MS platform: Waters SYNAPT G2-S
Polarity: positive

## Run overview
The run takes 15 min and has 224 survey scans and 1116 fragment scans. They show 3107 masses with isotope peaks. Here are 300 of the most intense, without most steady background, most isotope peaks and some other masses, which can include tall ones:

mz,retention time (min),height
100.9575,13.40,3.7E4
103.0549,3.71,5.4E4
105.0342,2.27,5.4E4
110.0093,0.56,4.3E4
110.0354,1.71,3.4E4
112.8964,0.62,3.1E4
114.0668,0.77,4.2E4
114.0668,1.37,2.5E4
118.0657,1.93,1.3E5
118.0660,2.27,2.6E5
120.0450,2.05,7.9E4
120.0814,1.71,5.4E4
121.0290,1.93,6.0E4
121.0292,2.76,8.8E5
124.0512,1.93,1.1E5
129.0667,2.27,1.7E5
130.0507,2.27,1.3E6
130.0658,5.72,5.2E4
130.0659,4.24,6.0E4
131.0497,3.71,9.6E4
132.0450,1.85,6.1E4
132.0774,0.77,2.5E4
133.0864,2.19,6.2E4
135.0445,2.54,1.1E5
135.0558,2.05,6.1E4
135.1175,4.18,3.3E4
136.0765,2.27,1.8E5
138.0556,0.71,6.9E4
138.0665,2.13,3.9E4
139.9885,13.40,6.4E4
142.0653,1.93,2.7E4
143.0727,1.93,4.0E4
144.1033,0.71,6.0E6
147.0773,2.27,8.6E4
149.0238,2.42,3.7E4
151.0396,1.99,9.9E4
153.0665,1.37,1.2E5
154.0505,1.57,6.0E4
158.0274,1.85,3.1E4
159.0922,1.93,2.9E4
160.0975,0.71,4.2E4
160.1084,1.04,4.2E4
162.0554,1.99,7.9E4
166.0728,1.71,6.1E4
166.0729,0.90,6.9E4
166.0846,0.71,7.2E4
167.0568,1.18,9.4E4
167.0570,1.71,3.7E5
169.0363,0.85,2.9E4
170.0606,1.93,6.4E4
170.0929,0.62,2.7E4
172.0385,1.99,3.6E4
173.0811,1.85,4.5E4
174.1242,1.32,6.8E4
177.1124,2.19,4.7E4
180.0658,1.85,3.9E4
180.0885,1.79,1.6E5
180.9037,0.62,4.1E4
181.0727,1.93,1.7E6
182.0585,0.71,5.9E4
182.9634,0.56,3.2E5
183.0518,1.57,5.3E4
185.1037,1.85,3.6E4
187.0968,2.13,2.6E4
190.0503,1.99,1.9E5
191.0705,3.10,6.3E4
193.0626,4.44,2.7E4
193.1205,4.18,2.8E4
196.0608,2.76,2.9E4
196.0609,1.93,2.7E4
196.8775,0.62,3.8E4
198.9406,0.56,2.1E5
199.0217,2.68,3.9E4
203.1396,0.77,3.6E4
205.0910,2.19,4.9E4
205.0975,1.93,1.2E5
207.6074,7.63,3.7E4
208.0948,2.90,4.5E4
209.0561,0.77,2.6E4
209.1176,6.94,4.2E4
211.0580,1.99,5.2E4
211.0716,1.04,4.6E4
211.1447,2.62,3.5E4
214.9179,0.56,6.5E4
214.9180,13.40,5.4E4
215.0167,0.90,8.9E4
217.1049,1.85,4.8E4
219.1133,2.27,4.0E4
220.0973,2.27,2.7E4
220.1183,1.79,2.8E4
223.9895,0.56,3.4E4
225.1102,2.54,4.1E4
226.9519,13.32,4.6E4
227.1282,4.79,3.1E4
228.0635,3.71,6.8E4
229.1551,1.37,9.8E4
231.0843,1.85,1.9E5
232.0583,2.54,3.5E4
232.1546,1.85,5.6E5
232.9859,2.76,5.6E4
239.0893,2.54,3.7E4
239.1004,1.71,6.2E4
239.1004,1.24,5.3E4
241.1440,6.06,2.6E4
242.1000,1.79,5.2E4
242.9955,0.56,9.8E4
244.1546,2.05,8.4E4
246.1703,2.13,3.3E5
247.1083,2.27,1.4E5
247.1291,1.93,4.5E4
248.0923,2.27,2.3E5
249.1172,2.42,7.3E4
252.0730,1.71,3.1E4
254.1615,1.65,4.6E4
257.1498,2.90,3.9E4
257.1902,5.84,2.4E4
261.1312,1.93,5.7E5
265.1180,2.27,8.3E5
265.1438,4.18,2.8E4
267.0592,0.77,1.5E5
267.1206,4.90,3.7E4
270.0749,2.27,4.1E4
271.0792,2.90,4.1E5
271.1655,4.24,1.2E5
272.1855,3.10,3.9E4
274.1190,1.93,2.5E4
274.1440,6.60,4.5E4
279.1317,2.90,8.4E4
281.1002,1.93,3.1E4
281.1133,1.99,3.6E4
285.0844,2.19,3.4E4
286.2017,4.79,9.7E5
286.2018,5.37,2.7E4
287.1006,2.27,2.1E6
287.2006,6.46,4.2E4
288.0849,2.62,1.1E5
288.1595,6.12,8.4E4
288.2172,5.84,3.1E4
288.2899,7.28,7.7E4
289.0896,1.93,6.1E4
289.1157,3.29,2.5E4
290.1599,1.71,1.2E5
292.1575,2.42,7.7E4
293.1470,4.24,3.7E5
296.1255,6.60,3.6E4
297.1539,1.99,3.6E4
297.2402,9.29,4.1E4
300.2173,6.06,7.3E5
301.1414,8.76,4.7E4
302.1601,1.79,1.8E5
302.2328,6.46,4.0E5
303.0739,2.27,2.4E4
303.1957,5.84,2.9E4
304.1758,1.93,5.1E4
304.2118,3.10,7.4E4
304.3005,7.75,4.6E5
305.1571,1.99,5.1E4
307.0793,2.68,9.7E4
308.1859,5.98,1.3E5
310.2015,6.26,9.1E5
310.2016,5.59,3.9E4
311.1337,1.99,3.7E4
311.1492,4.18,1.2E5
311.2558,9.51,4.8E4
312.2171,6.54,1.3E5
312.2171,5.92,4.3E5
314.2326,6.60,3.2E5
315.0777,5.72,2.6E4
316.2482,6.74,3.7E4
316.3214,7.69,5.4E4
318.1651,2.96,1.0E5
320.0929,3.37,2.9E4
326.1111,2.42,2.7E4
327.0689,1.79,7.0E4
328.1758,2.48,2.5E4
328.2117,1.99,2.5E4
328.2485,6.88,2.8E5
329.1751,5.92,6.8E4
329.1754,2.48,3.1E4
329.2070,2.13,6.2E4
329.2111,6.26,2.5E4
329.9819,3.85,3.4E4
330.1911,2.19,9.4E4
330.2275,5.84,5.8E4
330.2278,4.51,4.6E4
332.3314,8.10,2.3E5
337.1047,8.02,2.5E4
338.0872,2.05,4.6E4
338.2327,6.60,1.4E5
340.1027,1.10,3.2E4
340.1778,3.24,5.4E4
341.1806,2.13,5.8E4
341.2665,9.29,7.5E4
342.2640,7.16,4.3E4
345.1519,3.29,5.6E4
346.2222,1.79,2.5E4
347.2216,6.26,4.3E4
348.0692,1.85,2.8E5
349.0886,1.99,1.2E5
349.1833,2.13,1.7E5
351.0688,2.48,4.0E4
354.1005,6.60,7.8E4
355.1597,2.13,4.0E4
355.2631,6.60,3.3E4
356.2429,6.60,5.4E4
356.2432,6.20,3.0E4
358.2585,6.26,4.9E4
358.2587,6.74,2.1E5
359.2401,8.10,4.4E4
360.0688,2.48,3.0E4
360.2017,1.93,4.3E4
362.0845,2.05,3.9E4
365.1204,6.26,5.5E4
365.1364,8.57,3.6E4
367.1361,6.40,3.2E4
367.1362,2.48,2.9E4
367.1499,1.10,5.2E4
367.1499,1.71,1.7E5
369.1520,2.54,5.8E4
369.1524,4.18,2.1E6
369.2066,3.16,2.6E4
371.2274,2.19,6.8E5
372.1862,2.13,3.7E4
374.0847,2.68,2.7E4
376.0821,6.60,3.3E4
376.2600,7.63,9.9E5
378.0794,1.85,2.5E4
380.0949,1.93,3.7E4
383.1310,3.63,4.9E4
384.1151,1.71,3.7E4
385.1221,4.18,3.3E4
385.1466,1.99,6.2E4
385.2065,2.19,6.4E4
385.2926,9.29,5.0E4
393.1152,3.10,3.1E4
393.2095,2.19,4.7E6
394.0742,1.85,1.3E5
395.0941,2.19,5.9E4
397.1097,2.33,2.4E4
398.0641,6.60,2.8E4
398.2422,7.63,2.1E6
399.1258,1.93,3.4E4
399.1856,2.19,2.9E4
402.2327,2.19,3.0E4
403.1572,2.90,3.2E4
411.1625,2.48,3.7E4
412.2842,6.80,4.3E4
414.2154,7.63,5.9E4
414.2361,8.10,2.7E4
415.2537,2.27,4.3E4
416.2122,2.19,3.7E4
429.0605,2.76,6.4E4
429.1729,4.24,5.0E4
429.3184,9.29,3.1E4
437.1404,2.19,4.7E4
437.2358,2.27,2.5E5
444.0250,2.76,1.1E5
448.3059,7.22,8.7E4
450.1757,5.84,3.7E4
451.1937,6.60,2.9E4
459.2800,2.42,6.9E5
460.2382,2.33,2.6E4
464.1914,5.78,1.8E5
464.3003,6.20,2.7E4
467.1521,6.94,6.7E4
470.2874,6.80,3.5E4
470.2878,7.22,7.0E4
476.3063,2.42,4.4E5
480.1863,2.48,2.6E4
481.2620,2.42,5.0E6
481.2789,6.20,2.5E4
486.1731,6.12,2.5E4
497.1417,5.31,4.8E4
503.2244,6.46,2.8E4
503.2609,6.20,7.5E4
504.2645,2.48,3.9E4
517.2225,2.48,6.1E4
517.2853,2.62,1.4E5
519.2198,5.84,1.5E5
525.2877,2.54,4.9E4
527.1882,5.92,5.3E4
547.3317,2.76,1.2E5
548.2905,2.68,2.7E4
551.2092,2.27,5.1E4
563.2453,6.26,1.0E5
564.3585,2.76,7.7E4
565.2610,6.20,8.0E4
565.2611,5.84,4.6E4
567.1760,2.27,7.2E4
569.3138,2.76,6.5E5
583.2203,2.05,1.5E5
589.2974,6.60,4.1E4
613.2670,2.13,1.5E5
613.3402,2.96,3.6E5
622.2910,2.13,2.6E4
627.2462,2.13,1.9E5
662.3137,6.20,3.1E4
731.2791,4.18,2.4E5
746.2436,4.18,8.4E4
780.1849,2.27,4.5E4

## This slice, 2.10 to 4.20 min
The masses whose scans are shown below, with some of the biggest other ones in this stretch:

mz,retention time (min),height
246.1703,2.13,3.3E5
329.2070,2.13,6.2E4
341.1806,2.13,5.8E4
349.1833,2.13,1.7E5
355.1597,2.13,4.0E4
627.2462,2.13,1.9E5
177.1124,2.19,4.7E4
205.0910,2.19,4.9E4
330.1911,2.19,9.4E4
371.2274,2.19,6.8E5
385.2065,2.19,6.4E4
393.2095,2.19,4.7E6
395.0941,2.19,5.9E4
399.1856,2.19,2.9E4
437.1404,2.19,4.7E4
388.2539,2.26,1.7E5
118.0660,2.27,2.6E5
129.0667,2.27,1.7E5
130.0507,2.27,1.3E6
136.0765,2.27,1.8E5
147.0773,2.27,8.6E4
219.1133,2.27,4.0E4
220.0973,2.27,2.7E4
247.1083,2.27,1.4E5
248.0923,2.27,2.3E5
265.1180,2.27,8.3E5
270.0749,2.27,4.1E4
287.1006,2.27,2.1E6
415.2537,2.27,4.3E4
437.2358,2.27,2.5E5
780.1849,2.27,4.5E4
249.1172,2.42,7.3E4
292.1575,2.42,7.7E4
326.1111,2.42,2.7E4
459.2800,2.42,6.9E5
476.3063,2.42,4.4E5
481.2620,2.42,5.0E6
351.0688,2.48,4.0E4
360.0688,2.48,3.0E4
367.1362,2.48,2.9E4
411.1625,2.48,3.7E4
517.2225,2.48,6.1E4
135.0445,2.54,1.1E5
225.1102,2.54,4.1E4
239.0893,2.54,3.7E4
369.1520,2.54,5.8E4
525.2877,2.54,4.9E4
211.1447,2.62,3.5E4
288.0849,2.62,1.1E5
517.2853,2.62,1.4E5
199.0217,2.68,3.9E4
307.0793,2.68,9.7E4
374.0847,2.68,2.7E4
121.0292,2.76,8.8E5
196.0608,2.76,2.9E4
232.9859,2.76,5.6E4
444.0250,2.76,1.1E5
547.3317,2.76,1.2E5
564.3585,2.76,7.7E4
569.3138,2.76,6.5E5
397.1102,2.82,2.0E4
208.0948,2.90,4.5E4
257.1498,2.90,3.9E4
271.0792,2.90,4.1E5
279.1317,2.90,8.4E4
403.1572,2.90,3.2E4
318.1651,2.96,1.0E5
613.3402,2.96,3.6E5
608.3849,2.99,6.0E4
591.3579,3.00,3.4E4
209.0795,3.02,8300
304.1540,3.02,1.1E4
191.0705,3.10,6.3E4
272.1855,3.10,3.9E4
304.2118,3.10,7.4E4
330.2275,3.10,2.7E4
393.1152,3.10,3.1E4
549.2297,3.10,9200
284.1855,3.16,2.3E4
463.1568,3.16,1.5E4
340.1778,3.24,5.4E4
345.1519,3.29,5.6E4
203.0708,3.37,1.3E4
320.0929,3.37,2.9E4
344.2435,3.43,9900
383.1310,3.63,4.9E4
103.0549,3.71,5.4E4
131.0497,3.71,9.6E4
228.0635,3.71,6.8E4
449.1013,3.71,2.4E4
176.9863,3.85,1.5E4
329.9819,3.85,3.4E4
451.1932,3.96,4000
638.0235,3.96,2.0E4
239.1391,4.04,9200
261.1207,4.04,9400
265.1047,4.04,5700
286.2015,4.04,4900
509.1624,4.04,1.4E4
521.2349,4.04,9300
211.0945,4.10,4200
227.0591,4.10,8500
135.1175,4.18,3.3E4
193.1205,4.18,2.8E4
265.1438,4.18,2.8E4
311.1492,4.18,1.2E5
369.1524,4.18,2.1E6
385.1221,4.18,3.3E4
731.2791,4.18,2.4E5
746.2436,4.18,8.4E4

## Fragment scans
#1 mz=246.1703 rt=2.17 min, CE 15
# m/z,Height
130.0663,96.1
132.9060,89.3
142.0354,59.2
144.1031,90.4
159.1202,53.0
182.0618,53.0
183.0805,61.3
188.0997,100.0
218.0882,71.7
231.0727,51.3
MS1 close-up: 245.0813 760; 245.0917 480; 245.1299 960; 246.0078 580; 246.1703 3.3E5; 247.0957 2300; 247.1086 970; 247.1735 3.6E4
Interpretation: Ion formula probably C12H24NO4+. A better scan would help confirm this. Some main peaks are unassigned, so the spectrum may be mixed.

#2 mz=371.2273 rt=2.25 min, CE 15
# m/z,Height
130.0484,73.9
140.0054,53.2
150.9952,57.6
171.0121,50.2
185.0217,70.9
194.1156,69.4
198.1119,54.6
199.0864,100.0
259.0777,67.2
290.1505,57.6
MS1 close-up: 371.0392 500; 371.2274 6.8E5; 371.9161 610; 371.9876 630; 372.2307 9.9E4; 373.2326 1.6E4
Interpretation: Ion formula probably C16H35O9+. Another ion of the same compound would help confirm this. Some main peaks are unassigned, so the spectrum may be mixed.

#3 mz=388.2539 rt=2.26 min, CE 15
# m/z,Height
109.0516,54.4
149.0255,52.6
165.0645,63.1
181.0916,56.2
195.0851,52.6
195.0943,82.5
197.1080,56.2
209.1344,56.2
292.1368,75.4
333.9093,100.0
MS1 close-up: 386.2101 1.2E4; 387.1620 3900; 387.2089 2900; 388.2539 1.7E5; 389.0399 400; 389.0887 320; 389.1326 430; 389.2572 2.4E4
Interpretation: Ion formula probably C16H38NO9+. A better scan would help confirm this.

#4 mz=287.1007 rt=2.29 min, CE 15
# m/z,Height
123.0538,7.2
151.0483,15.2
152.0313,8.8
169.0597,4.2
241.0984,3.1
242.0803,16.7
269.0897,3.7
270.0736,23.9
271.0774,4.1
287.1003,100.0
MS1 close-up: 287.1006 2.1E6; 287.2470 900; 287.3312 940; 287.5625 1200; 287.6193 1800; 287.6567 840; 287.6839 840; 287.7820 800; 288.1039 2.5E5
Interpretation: Likely Phenylacetylglutamine, NC(=O)CCC(NC(=O)Cc1ccccc1)C(=O)O (C13H16N2O4, [M+Na]+). Confidence 0.90. Likely class: Carboxylic acids and derivatives.
Structure candidates for C13H16N2O4 [M+Na]+, most likely first:
- Phenylacetylglutamine, NC(=O)CCC(NC(=O)Cc1ccccc1)C(=O)O: 90%
- not listed: 10%
Peaks:
- 123.0538 C4H8N2NaO+
- 151.0483 C5H8N2NaO2+
- 152.0313 C5H7NNaO3+
- 242.0803 C12H13NNaO3+ (loss of CH3NO)
- 269.0897 C13H14N2NaO3+ (loss of H2O)
- 270.0736 C13H13NNaO4+ (loss of NH3)
- 287.1003 precursor

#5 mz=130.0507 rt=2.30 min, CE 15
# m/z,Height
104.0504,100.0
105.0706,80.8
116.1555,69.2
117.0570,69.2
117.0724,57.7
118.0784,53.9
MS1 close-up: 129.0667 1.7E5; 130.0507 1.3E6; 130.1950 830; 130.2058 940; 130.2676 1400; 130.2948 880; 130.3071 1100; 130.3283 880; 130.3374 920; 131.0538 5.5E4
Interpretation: Ion formula probably C5H8NO3+. A better scan would help confirm this. Some main peaks are unassigned, so the spectrum may be mixed.

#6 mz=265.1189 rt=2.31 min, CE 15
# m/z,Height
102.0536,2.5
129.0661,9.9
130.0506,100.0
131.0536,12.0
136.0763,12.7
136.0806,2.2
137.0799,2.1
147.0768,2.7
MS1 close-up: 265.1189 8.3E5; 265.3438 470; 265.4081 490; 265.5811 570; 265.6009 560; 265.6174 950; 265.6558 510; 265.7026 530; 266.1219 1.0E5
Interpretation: Comes out with scan 4, and the two masses fit one molecule, C13H16N2O4, as [M+Na]+ there and [M+H]+ here. Best structure, with high confidence: Phenylacetylglutamine, NC(=O)CCC(NC(=O)Cc1ccccc1)C(=O)O (C13H16N2O4, [M+H]+). Confidence 0.92. Likely class: Carboxylic acids and derivatives.
Structure candidates for C13H16N2O4 [M+H]+, most likely first:
- Phenylacetylglutamine, NC(=O)CCC(NC(=O)Cc1ccccc1)C(=O)O: 92%
- not listed: 8%
Peaks:
- 129.0661 C5H9N2O2+
- 130.0506 C5H8NO3+ from *C(CCC(N)=O)C(=O)O
- 136.0763 C8H10NO+ from *NC(=O)Cc1ccccc1

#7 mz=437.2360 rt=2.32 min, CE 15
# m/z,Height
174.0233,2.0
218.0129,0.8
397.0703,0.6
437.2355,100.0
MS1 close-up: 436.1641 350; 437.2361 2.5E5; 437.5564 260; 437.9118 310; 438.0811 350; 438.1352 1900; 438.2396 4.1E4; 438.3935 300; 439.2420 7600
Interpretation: The ion is C18H38NaO10+. Another ion of the same compound would help confirm this.

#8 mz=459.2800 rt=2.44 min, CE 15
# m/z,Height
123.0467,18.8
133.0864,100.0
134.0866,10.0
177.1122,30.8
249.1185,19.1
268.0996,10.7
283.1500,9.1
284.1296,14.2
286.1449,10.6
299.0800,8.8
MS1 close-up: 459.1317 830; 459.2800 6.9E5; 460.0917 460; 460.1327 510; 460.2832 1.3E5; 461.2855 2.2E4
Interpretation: [M+H]+ of C20H42O11; a weak lead is decaethylene glycol, OCCOCCOCCOCCOCCOCCOCCOCCOCCOCCO or something close to it. A better scan would help confirm this. Confidence 0.69.
Structure candidates for C20H42O11 [M+H]+, most likely first:
- decaethylene glycol, OCCOCCOCCOCCOCCOCCOCCOCCOCCOCCO: 42%
- not listed: 58%
Peaks:
- 133.0864 C6H13O3+
- 177.1122 C8H17O4+

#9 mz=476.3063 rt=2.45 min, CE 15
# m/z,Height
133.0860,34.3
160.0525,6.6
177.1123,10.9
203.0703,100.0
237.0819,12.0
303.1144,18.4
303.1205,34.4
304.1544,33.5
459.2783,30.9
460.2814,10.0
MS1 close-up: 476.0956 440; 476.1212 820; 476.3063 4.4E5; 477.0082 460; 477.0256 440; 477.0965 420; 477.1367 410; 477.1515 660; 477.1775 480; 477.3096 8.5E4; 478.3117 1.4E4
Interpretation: Appears at about the same time as scan 8, and the two masses fit one molecule, C20H42O11, as [M+H]+ there and [M+NH4]+ here. Likely decaethylene glycol, OCCOCCOCCOCCOCCOCCOCCOCCOCCOCCO (C20H42O11, [M+NH4]+). Confidence 0.81. Likely class: Organooxygen compounds. A better scan would help confirm this.
Structure candidates for C20H42O11 [M+NH4]+, most likely first:
- decaethylene glycol, OCCOCCOCCOCCOCCOCCOCCOCCOCCOCCO: 81%
- not listed: 19%
Peaks:
- 133.0860 C6H13O3+ from *CCOCCOCCO
- 177.1123 C8H17O4+ from *CCOCCOCCOCCO
- 203.0703 C12H11O3+
- 459.2783 C20H43O11+ (loss of NH3)

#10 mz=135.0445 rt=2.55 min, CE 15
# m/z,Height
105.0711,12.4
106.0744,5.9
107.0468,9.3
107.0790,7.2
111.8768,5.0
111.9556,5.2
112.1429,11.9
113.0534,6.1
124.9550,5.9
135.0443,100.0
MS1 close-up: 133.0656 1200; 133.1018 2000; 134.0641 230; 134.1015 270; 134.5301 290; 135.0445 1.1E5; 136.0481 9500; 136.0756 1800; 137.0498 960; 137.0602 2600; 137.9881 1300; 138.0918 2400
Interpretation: Ion formula probably C8H7O2+. A better scan would help confirm this.

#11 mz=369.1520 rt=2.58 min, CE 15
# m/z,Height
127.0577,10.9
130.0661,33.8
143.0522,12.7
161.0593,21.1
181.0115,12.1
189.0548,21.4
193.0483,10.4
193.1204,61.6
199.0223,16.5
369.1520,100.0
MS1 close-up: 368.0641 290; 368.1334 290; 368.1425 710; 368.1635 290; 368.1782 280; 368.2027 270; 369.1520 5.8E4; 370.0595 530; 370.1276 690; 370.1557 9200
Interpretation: Ion formula probably C16H26NaO8+. A better scan would help confirm this. Confidence 0.80.
Peaks:
- 161.0593 C10H9O2+
- 181.0115 C6H6NaO5+
- 189.0548 C11H9O3+
- 193.1204 C10H18NaO2+
- 369.1520 precursor

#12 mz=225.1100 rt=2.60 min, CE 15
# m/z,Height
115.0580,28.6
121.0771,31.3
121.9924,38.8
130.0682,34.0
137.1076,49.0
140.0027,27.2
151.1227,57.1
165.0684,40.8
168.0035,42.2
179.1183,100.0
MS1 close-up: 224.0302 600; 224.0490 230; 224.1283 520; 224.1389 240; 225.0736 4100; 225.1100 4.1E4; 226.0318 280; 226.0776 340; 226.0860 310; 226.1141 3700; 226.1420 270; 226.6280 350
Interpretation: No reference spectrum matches. Formula: undetermined.

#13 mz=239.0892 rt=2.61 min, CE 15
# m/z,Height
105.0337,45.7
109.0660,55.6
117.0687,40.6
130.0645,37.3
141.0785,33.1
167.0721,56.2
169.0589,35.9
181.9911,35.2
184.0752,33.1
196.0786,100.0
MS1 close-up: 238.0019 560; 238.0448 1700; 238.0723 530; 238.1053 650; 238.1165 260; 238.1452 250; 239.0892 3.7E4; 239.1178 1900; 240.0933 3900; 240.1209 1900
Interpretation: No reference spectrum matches. Formula: undetermined. Small ions: 109.0660 C7H9O+.

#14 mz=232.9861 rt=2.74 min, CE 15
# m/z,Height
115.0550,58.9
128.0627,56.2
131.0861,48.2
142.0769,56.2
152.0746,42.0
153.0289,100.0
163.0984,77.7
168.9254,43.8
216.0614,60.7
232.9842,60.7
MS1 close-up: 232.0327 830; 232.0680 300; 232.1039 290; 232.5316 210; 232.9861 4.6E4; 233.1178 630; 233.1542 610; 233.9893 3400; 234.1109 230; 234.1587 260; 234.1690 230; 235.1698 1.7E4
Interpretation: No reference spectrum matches. Formula: undetermined. Losses from the precursor: SO3 to 153.0289.

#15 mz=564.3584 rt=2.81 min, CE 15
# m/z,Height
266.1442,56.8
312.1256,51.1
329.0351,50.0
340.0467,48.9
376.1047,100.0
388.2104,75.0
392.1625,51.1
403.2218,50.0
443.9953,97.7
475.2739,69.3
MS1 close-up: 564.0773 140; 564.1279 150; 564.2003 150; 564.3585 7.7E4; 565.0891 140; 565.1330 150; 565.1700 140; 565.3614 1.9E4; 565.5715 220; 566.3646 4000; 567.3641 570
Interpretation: Ion formula probably C24H54NO13+. Another ion of the same compound would help confirm this. Some main peaks are unassigned, so the spectrum may be mixed.

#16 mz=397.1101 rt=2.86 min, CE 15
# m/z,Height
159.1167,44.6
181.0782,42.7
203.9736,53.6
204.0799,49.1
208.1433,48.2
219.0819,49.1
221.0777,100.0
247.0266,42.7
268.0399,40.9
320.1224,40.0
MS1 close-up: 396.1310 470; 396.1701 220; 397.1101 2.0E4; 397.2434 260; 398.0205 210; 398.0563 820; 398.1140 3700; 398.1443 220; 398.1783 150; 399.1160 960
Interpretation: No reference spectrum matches. Formula: undetermined. Losses from the precursor: C6H8O6 to 221.0777.

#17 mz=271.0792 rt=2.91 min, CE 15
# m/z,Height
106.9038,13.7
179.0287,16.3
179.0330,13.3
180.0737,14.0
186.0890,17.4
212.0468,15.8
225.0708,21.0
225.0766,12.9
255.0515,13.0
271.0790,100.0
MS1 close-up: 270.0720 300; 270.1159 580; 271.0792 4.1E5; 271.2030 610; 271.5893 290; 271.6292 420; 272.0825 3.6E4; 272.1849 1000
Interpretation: Ion formula probably C15H12NO4+. The selected precursor is its M+1 isotope peak.

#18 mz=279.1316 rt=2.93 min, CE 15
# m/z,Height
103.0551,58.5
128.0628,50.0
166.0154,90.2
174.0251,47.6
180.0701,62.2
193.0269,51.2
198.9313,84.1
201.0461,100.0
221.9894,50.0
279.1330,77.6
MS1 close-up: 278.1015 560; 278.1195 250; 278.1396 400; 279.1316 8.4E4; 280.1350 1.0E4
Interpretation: Ion formula probably C12H20N2NaO4+. A better scan would help confirm this. Some main peaks are unassigned, so the spectrum may be mixed.

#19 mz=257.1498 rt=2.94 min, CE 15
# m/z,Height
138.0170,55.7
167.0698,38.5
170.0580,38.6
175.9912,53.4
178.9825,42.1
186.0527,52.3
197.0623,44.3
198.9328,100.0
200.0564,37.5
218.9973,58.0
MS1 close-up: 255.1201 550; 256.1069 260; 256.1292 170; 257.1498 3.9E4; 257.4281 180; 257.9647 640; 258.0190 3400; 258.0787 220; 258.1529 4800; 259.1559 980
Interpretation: Ion formula probably C12H21N2O4+. A better scan would help confirm this. Some main peaks are unassigned, so the spectrum may be mixed.

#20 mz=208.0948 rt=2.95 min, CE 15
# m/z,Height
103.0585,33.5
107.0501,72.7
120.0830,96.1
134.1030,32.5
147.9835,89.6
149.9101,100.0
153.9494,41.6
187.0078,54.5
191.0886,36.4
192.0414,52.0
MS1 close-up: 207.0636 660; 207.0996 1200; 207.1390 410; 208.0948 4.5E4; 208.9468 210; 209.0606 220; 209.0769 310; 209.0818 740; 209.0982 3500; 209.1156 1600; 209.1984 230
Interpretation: Ion formula probably C11H14NO3+. The call may need more than this one scan. Some main peaks are unassigned, so the spectrum may be mixed.

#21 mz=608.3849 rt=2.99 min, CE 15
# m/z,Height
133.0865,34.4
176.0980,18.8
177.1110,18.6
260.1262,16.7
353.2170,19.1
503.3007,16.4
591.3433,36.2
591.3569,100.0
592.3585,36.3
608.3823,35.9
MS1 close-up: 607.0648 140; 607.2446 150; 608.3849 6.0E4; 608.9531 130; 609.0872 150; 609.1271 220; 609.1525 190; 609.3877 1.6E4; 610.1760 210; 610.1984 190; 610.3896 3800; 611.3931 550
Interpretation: The ion is C26H58NO14+. Confidence 0.98. Likely class: Organooxygen compounds. A better scan would help confirm this.
Peaks:
- 133.0865 C6H13O3+
- 177.1110 C8H17O4+
- 591.3569 C26H55O14+ (loss of NH3)
- 608.3823 precursor

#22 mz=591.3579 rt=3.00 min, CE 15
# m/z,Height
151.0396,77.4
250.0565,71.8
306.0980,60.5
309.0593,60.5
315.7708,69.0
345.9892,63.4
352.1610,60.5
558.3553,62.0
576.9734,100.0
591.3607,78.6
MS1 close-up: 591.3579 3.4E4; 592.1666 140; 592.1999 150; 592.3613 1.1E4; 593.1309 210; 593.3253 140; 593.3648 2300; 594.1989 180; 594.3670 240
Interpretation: Ion formula probably C26H55O14+. Another ion of the same compound would help confirm this. Some main peaks are unassigned, so the spectrum may be mixed.

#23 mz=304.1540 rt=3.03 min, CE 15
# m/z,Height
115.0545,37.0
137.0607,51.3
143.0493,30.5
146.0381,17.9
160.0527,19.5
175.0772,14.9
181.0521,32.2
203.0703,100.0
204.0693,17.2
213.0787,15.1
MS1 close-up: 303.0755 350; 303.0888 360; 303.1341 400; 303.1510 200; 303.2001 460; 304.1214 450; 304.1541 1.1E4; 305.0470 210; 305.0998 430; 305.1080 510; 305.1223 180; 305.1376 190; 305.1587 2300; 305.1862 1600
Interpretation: Ion formula probably C17H22NO4+. Confidence 0.85.
Structure candidates for C17H21NO4 [M+H]+, most likely first:
- CCC(C)NC(=O)Cc1c(C)c2c(O)cc(C)cc2oc1=O: 17%
- Cc1cc(O)c2c(C)c(CC(=O)NCC(C)C)c(=O)oc2c1: 8%
- CCCNC(=O)CCc1c(C)c2ccc(OC)cc2oc1=O: 6%
- not listed: 69%
Peaks:
- 115.0545 C9H7+
- 137.0607 C8H9O2+
- 143.0493 C10H7O+
- 203.0703 C12H11O3+

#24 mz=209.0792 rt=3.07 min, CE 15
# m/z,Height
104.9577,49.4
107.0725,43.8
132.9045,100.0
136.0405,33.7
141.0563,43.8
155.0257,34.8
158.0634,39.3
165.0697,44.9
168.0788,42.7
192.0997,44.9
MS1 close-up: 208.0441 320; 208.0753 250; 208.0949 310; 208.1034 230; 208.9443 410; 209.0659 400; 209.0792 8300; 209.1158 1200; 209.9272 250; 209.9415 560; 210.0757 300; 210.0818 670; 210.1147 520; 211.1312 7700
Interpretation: The ion is C11H13O4+. A better scan would help confirm this. Some main peaks are unassigned, so the spectrum may be mixed.

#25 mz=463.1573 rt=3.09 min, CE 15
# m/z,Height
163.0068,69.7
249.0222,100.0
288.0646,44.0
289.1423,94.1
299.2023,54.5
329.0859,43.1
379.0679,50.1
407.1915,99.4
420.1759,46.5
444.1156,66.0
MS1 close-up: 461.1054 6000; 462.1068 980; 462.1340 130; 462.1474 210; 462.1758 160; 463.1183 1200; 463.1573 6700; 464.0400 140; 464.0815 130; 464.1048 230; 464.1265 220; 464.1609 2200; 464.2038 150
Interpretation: The ion is C21H28NaO10+. A better scan would help confirm this. Some main peaks are unassigned, so the spectrum may be mixed.

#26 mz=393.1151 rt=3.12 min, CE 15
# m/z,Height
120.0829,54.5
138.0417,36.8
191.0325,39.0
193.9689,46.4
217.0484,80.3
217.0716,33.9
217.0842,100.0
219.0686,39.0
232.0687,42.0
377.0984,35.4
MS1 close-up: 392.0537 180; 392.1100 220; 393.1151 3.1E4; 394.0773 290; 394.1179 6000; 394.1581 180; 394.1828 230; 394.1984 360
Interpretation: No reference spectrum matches. Formula: undetermined. Losses from the precursor: C6H8O6 to 217.0842.

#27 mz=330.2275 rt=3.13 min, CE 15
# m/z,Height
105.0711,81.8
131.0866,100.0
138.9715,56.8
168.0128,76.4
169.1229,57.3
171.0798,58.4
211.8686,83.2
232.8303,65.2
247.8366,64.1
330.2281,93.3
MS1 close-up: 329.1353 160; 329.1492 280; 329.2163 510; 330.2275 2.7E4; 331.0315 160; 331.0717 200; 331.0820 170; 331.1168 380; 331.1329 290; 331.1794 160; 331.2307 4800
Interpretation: Ion formula probably C17H32NO5+. Some main peaks are unassigned, so the spectrum may be mixed.

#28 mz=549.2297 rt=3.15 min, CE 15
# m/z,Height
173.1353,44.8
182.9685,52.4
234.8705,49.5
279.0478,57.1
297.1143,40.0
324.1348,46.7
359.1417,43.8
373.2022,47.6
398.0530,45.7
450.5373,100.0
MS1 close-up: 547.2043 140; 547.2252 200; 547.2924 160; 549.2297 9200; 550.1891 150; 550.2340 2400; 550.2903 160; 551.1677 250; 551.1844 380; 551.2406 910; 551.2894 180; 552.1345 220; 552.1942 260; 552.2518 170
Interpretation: The ion is C26H38NaO11+. A better scan would help confirm this. Some main peaks are unassigned, so the spectrum may be mixed.

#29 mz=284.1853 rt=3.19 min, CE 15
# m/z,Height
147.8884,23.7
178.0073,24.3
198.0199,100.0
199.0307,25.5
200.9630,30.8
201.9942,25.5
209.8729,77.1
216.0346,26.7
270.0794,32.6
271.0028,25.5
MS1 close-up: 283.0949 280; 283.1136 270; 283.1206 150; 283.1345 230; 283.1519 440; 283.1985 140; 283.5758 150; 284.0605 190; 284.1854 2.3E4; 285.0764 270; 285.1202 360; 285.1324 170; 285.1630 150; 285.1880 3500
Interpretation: Ion formula probably C15H26NO4+. A better scan would help confirm this. Some main peaks are unassigned, so the spectrum may be mixed.

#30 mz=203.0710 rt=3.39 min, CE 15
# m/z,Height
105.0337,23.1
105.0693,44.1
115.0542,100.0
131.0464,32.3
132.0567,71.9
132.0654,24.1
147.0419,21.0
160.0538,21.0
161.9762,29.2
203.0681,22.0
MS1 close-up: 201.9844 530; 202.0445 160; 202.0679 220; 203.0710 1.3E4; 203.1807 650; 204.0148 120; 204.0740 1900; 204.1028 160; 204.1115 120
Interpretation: Ion formula probably C12H11O3+.

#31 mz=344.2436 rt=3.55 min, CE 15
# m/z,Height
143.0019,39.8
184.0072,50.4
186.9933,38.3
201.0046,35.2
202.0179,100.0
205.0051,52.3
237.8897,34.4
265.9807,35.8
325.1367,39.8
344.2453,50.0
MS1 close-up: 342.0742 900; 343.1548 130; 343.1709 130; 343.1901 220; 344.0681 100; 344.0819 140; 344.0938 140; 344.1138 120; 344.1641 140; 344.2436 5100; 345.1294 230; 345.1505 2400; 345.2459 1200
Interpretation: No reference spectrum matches. Formula: undetermined.

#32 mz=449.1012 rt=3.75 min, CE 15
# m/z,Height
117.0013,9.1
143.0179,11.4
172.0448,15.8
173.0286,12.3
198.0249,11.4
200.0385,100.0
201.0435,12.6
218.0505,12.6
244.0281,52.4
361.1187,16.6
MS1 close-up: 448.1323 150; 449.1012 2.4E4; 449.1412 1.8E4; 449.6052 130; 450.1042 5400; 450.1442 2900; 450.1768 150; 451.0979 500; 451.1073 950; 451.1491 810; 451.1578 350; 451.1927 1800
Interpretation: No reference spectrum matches. Tentative formulas, best first: C20H21N2O8S+ 0.20.

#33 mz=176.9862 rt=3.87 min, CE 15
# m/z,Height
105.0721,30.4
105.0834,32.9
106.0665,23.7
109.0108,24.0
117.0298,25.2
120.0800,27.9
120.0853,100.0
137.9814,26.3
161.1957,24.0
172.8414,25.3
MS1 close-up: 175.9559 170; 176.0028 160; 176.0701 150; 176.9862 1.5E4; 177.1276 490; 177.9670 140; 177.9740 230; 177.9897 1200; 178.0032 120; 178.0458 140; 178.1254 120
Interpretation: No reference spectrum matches. Formula: undetermined.

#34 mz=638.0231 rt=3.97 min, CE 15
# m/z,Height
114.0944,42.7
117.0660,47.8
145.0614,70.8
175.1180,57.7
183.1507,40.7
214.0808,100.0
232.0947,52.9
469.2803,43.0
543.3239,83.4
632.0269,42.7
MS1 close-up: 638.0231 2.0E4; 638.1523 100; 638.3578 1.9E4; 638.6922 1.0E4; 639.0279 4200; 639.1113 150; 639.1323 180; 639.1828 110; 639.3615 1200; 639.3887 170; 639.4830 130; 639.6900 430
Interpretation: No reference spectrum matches. Formula: undetermined. The spectrum may be mixed.

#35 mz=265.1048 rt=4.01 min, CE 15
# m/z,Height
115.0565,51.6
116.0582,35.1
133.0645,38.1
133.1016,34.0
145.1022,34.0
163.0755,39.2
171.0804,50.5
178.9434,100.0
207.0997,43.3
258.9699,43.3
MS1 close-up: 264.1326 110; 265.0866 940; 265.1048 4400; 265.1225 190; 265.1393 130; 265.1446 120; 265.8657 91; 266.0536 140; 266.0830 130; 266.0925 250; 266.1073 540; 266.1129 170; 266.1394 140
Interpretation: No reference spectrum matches. Formula: undetermined. Losses from the precursor: C5H8O4 to 133.0645. Small ions: 133.1016 C10H13+.

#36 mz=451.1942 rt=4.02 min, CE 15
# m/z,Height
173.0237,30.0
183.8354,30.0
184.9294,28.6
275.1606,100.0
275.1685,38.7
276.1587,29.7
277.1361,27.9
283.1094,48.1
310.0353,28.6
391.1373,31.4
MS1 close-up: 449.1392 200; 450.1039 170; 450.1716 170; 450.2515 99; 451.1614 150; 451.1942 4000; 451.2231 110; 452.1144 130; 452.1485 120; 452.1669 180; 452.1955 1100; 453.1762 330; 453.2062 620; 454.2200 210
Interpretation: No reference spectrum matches. Formula: undetermined. Losses from the precursor: C6H8O6 to 275.1606.

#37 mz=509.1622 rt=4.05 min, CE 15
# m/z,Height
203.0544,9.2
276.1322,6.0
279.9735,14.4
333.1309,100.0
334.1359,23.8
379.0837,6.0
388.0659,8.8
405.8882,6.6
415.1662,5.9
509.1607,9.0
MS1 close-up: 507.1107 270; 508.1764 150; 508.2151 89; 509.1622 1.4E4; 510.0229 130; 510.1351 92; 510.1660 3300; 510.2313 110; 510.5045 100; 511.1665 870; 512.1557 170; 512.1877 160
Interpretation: Ion formula probably C22H30NaO12+. Confidence 0.61.
Peaks:
- 333.1309 C16H22NaO6+
- 379.0837 C12H20NaO12+
- 509.1607 precursor

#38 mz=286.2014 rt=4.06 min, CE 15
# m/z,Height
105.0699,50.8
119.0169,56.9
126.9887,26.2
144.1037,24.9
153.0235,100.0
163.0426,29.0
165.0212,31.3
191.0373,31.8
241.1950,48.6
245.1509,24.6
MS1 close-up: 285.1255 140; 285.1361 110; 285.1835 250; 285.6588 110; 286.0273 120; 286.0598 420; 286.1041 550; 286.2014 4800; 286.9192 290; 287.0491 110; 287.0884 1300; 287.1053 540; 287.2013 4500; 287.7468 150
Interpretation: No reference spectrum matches. Formula: undetermined.

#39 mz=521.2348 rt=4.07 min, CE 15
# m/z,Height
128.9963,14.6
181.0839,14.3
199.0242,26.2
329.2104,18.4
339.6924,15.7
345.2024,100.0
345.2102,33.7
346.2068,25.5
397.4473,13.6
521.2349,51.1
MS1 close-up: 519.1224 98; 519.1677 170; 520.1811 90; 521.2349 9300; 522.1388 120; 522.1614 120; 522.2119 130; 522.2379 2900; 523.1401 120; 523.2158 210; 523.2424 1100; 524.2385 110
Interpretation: Ion formula probably C25H38NaO10+. Confidence 0.57.
Peaks:
- 181.0839 C8H14NaO3+
- 199.0242 C8H7O6+
- 345.2024 C19H30NaO4+
- 521.2349 precursor

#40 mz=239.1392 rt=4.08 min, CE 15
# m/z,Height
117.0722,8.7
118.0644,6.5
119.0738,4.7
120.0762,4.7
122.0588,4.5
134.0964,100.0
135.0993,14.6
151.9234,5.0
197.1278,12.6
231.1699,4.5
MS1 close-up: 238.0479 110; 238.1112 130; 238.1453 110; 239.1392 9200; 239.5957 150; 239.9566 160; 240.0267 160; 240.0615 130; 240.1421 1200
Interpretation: Ion formula probably C12H19N2O3+. Confidence 0.51.
Peaks:
- 118.0644 C8H8N+
- 122.0588 C7H8NO+
- 134.0964 C9H12N+
- 197.1278 C10H17N2O2+ (loss of C2H2O)

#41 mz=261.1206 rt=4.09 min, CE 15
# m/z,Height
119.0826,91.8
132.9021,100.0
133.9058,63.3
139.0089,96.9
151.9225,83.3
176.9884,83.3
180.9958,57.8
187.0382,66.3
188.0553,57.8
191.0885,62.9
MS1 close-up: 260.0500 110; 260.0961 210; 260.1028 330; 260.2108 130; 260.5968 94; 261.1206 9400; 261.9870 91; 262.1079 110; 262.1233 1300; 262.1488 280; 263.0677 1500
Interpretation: The ion is C12H18N2NaO3+. Another ion of the same compound would help confirm this. Some main peaks are unassigned, so the spectrum may be mixed.

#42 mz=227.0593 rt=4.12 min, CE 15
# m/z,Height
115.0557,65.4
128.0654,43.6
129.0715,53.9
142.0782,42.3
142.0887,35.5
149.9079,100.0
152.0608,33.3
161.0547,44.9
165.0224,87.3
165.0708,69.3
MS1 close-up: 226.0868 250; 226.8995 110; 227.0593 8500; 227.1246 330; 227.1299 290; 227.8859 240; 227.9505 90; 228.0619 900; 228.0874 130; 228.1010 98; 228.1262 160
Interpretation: Ion formula probably C8H11N4O2S+. A better scan would help confirm this. Some main peaks are unassigned, so the spectrum may be mixed.

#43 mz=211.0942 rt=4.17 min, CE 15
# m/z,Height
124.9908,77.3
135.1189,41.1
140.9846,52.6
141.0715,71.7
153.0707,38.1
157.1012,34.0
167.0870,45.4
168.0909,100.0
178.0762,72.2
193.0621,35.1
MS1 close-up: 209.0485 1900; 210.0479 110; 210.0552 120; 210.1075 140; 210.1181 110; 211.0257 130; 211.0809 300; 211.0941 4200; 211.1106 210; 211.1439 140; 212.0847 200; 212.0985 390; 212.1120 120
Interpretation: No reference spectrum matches. Formula: undetermined.

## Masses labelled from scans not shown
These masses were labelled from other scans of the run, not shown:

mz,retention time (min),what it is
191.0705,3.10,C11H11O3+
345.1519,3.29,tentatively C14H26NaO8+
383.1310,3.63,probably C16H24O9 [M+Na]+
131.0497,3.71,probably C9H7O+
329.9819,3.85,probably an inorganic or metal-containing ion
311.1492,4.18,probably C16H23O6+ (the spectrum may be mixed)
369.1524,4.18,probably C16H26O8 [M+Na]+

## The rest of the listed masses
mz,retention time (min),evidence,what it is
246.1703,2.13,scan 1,tentatively C12H24NO4+ (the spectrum may be mixed)
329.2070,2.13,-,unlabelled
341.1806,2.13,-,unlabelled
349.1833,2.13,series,"probably an ethoxylated polymer, one of a series 44.026 Da apart in neutral mass"
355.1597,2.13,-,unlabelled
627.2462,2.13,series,"probably an ethoxylated polymer, one of a series 44.026 Da apart in neutral mass"
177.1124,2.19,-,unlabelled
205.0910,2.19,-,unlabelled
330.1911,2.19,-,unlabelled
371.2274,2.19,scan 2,"tentatively C16H35O9+ (the spectrum may be mixed), in a PEG-type series, so probably a contaminant"
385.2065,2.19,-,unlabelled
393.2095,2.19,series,"probably an ethoxylated polymer, one of a series 44.026 Da apart in neutral mass"
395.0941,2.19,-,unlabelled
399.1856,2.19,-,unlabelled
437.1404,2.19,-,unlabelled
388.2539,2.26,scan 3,tentatively C16H38NO9+
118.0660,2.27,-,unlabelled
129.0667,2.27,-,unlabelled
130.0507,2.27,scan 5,tentatively C5H8NO3+ (the spectrum may be mixed)
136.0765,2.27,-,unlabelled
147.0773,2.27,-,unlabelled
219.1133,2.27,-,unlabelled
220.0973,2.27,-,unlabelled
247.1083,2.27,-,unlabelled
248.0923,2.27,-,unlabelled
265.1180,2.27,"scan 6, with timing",probably [M+H]+ of the molecule that gives 287.1006 (likely Phenylacetylglutamine)
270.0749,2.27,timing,probably an in-source fragment of the molecule that gives 287.1006 (likely Phenylacetylglutamine)
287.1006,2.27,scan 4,"likely Phenylacetylglutamine, C13H16N2O4 [M+Na]+"
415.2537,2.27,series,"probably an ethoxylated polymer, one of a series 44.026 Da apart in neutral mass"
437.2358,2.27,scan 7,"probably C18H38NaO10+, in a PEG-type series, so probably a contaminant"
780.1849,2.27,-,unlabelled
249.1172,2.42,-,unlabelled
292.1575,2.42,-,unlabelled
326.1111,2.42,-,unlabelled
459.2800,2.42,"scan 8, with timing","probably [M+H]+ of the molecule that gives 476.3063 (likely decaethylene glycol), usually a lab contaminant"
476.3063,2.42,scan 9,"likely decaethylene glycol, C20H42O11 [M+NH4]+, usually a lab contaminant"
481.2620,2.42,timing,"probably [M+Na]+ of the molecule that gives 476.3063 (likely decaethylene glycol), usually a lab contaminant"
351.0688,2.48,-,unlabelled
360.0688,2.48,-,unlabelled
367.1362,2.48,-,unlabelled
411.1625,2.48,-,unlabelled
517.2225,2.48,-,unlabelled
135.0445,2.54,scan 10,tentatively C8H7O2+
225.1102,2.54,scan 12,unlabelled
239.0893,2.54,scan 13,unlabelled
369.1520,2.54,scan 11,tentatively C16H26NaO8+
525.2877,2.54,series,"probably an ethoxylated polymer, one of a series 44.026 Da apart in neutral mass"
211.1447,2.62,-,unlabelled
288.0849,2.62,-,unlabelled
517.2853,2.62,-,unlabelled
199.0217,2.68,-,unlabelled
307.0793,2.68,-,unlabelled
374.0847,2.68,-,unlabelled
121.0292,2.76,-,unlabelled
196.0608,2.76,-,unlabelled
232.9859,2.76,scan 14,unlabelled
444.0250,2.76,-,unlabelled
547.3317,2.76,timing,probably [M+H]+ of the molecule that gives 564.3585 (tentatively C24H50O13)
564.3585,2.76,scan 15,"tentatively C24H54NO13+ (the spectrum may be mixed), which with 547.3317 and 569.3138 fits [M+NH4]+ of C24H50O13"
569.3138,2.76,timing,probably [M+Na]+ of the molecule that gives 564.3585 (tentatively C24H50O13)
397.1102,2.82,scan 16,unlabelled
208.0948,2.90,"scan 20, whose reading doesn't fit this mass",unlabelled
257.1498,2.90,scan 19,tentatively C12H21N2O4+ (the spectrum may be mixed)
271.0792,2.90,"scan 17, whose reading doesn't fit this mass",unlabelled
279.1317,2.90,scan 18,tentatively C12H20N2NaO4+ (the spectrum may be mixed)
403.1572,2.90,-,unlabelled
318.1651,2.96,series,"probably an ethoxylated polymer, one of a series 44.026 Da apart in neutral mass"
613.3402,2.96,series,"probably an ethoxylated polymer, one of a series 44.026 Da apart in neutral mass"
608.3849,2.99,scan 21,probably C26H58NO14+
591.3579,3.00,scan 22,tentatively C26H55O14+ (the spectrum may be mixed)
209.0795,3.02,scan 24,probably C11H13O4+ (the spectrum may be mixed)
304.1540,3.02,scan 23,tentatively C17H22NO4+
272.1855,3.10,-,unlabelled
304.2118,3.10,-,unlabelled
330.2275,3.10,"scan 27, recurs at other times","tentatively C17H32NO5+ (the spectrum may be mixed) (perhaps background, or a peak's tail)"
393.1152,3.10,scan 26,unlabelled
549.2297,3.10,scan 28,probably C26H38NaO11+ (the spectrum may be mixed)
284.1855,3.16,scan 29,tentatively C15H26NO4+ (the spectrum may be mixed)
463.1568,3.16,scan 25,probably C21H28NaO10+ (the spectrum may be mixed)
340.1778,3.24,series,"probably an ethoxylated polymer, one of a series 44.026 Da apart in neutral mass"
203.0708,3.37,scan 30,tentatively C12H11O3+
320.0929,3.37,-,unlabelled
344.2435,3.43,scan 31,unlabelled
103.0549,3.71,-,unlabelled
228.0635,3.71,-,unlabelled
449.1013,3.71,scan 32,unlabelled
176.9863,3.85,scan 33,unlabelled
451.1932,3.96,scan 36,unlabelled
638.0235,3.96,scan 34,unlabelled
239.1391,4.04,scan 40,tentatively C12H19N2O3+
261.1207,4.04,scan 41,probably C12H18N2NaO3+ (the spectrum may be mixed)
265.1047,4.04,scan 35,unlabelled
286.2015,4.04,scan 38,unlabelled
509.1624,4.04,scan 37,tentatively C22H30NaO12+
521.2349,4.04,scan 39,tentatively C25H38NaO10+
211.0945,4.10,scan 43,unlabelled
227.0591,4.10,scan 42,tentatively C8H11N4O2S+ (the spectrum may be mixed)
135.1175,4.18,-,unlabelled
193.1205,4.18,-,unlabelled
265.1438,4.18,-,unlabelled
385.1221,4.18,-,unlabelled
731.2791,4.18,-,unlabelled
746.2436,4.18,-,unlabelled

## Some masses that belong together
- At 2.27 min, 3 masses probably come from one molecule, likely Phenylacetylglutamine (C13H16N2O4): 287.1006 [M+Na]+, 265.1180 [M+H]+ and 270.0749 fragment.
- At 2.42 min, 3 masses probably come from one molecule, likely decaethylene glycol (C20H42O11), usually a lab contaminant: 476.3063 [M+NH4]+, 459.2800 [M+H]+ and 481.2620 [M+Na]+.
- At 2.76 min, 3 masses probably come from one molecule, C24H50O13: 564.3585 [M+NH4]+, 547.3317 [M+H]+ and 569.3138 [M+Na]+.